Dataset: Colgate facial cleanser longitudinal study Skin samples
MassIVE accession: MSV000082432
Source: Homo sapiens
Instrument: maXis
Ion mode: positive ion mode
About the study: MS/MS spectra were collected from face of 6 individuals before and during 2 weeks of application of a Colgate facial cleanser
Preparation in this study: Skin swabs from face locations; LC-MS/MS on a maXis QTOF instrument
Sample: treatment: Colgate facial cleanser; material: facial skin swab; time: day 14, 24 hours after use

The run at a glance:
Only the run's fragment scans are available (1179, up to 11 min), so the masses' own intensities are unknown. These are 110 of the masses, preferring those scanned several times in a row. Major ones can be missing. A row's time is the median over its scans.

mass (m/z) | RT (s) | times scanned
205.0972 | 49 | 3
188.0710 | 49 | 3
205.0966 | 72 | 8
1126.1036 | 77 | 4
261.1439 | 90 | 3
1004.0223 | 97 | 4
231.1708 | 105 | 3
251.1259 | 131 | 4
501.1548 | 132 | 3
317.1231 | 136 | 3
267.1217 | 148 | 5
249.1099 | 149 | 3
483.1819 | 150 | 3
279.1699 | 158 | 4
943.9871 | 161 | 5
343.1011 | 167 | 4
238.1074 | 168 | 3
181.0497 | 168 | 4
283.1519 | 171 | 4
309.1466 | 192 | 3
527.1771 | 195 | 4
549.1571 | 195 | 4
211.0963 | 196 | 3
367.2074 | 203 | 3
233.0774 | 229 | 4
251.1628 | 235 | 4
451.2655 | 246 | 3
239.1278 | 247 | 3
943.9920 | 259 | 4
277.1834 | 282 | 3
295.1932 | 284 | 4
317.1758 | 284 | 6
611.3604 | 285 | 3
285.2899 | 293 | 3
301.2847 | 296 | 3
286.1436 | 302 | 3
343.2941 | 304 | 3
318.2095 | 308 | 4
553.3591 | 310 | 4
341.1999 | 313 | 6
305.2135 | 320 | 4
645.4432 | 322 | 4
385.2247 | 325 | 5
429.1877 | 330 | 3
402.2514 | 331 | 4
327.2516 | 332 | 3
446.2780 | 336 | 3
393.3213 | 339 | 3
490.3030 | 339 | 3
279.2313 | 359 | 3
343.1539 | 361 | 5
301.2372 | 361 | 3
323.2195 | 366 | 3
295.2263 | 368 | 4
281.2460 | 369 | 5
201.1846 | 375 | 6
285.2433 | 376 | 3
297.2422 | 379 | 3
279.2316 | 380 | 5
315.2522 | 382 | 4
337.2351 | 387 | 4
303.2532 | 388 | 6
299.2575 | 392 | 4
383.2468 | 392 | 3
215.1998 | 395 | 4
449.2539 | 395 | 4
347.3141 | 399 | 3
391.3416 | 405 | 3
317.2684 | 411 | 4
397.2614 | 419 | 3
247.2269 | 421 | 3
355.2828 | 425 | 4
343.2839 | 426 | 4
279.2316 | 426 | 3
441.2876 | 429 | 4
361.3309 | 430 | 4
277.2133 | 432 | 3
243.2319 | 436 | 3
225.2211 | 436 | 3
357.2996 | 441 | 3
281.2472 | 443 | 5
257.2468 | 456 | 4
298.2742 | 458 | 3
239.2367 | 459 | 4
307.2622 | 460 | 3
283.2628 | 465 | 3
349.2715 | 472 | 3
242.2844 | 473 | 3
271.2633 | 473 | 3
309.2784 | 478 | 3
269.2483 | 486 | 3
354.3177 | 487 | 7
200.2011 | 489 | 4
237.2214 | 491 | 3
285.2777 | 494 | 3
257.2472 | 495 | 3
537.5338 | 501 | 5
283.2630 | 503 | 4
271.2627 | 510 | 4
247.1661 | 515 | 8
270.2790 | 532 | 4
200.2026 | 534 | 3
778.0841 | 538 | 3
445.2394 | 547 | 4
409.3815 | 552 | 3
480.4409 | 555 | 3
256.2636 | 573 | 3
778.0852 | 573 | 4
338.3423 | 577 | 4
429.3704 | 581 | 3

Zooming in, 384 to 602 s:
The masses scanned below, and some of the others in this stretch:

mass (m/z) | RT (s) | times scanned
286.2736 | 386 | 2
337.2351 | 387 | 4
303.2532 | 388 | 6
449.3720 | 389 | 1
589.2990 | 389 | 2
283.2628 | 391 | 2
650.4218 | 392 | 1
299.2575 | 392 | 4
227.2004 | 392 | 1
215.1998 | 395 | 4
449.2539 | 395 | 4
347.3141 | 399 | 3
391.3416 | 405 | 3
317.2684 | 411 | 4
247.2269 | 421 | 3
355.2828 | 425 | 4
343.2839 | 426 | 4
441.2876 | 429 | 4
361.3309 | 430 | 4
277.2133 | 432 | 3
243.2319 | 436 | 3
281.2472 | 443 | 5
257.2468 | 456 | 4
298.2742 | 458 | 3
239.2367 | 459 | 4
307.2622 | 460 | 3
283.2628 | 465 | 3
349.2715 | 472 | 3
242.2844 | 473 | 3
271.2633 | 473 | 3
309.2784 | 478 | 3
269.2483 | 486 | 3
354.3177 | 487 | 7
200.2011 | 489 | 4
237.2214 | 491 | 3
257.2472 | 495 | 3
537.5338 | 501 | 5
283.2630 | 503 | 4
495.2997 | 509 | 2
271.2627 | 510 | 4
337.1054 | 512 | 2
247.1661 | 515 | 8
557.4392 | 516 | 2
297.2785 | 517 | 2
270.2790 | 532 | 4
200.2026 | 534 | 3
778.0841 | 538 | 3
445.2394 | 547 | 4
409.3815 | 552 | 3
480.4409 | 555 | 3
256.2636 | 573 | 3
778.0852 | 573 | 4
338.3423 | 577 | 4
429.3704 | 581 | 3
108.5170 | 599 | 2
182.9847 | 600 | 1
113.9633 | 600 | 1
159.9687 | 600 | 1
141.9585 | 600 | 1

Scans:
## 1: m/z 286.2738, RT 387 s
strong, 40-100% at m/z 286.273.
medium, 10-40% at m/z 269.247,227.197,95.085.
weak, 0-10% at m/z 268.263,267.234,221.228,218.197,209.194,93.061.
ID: Mass differences fit NH3 to 269.247, H2O to 268.263. Fragments: 269.247 C17H33O2+, 95.085 C7H11+. C17H36NO2+; most likely C17H35NO2 as [M+H]+. No structure assigned.

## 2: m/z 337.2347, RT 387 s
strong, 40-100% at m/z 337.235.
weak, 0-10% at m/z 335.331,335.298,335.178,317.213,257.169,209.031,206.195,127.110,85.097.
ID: Ion formula probably C20H33O4+. A better scan would help confirm this.

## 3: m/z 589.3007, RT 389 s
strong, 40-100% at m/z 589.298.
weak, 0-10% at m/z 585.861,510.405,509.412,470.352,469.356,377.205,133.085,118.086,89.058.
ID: By mass alone: 118.086 C5H12NO2+.

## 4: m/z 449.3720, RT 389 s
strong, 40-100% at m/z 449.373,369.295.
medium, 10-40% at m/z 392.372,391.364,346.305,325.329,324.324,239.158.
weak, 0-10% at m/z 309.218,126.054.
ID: Ion formula C25H50N2NaO3+; adduct and structure open. This ion alone may not settle the call.

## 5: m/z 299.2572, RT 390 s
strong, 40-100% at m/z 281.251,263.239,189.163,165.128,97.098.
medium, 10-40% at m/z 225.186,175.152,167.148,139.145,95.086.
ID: Fragments: 225.186 C14H25O2+, 95.086 C7H11+. Ion formula C18H35O3+; adduct and structure open. Some main peaks are unassigned, so the spectrum may be mixed.

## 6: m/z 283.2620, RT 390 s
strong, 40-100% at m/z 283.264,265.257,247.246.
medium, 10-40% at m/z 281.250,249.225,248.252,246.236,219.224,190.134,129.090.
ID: Ion formula probably C18H35O2+. Some main peaks are unassigned, so the spectrum may be mixed.

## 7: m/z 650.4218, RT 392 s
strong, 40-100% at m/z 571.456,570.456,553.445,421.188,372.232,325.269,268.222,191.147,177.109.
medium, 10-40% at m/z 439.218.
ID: Mass differences fit HPO3 to 570.456.

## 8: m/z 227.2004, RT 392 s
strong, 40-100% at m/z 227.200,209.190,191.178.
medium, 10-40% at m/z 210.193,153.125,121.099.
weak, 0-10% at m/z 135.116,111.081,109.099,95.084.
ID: Mass differences fit H2O to 209.190. C14H27O2+; most likely C14H26O2 as [M+H]+. No structure assigned. A better scan would help confirm this.

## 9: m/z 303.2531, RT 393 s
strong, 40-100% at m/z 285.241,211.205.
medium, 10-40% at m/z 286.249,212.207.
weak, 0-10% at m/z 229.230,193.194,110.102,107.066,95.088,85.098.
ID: Mass differences fit H2O to 285.241. A weak lead: MG 14:0, C17H34O4, [M+H]+.

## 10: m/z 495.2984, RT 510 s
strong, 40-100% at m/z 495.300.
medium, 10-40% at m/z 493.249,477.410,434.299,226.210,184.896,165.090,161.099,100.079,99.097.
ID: Ion formula C29H45NaO3P+; adduct and structure open. This ion alone may not settle the call.

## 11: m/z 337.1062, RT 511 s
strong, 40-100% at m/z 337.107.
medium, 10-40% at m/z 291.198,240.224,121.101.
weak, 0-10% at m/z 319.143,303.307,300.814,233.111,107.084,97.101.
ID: By mass alone: 121.101 C9H13+, 97.101 C7H13+.

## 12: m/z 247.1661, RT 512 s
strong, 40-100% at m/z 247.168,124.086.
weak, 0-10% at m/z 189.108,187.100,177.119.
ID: Ion formula C12H19N6+; adduct and structure open. A better scan would help confirm this.

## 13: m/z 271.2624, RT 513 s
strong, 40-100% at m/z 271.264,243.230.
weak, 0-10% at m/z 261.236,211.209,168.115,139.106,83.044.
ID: Mass differences fit C2H4 to 243.230. A weak lead: FA 15:0 ethyl ester, C17H34O2, [M+H]+.

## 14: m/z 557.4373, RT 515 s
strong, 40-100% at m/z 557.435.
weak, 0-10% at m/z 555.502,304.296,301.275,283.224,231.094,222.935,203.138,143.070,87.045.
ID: Ion formula probably C30H62NaO7+. This ion alone may not settle the call.

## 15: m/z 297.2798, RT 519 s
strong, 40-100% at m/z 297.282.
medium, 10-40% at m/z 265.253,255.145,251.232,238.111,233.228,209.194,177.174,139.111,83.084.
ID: Mass differences fit CH4O to 265.253. By mass alone: 83.084 C6H11+.

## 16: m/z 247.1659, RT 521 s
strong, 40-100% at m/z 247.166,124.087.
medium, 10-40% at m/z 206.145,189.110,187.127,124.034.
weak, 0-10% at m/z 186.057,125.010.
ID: The ion at 124.087 would be the monomer if this is a proton-bound dimer. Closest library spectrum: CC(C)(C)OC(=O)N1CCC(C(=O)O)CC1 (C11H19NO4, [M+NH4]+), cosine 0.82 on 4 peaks; too weak to name it.

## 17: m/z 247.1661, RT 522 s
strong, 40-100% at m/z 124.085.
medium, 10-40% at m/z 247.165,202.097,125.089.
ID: Ion formula probably C14H24NaO2+.

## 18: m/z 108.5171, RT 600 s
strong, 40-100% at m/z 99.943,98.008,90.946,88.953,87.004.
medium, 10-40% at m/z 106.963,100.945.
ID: Likely inorganic or metal-containing ion. A better scan would help confirm this.

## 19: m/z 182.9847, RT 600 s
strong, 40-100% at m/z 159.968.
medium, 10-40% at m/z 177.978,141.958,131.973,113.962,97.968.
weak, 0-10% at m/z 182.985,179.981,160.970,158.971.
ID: Likely inorganic or metal-containing ion.

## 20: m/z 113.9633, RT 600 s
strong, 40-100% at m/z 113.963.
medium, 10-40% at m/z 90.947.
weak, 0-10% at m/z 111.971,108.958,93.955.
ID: Likely inorganic or metal-containing ion.

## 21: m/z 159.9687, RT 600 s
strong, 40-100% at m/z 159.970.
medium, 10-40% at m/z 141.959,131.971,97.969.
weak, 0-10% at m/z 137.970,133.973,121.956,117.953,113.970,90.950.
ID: Mass differences fit H2O to 141.959. Ion formula probably C4H2NO4S+. A better scan would help confirm this.

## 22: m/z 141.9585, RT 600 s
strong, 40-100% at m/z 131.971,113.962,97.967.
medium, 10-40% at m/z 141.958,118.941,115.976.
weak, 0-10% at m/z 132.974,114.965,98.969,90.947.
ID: Likely inorganic or metal-containing ion.

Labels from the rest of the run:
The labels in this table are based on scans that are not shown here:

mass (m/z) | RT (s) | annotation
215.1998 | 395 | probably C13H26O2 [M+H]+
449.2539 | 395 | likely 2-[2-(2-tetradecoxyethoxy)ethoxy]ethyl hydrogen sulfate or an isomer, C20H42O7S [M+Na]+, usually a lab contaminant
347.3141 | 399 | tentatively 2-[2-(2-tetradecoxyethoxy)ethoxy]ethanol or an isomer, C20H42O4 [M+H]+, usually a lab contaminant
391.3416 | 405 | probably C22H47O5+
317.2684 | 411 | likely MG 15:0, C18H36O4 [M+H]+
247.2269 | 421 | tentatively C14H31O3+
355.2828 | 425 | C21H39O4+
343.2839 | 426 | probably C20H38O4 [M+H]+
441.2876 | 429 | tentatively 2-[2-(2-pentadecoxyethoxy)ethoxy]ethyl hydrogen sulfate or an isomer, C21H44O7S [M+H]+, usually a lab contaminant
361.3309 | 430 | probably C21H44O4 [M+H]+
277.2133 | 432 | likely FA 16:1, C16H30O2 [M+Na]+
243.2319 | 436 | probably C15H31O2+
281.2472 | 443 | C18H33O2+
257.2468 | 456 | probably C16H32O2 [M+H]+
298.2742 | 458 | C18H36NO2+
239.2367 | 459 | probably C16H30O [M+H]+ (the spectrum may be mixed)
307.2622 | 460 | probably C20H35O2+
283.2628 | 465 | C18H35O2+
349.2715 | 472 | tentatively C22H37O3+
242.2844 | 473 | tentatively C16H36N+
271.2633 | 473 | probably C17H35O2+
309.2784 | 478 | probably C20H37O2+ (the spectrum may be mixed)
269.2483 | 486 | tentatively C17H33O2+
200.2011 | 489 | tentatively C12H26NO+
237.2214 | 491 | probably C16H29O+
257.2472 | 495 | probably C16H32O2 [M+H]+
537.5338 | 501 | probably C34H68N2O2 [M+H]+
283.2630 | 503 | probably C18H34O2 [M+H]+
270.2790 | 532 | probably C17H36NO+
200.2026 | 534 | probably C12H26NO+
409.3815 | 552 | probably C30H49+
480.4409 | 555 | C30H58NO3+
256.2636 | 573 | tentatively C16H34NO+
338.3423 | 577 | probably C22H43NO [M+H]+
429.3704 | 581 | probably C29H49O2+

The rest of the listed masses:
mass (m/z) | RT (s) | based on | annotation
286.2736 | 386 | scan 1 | probably C17H35NO2 [M+H]+
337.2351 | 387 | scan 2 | tentatively C20H33O4+
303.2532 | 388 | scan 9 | tentatively MG 14:0, C17H34O4 [M+H]+
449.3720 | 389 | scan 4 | probably C25H50N2NaO3+
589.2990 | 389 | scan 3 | unknown
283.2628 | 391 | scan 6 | tentatively C18H35O2+ (the spectrum may be mixed)
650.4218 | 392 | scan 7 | unknown
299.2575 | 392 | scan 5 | probably C18H35O3+ (the spectrum may be mixed)
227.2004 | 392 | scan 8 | probably C14H26O2 [M+H]+
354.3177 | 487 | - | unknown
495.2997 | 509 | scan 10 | probably C29H45NaO3P+
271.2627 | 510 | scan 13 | tentatively FA 15:0 ethyl ester, C17H34O2 [M+H]+
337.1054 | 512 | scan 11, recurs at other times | unknown (perhaps background, or a peak's tail)
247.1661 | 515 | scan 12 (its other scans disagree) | probably C12H19N6+
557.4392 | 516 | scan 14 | tentatively C30H62NaO7+
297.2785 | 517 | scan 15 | unknown
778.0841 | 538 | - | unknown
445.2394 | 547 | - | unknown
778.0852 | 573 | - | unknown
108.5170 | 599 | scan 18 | probably an inorganic or metal-containing ion
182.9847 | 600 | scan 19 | probably an inorganic or metal-containing ion
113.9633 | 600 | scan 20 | probably an inorganic or metal-containing ion
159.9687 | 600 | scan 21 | tentatively C4H2NO4S+
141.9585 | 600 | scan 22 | probably an inorganic or metal-containing ion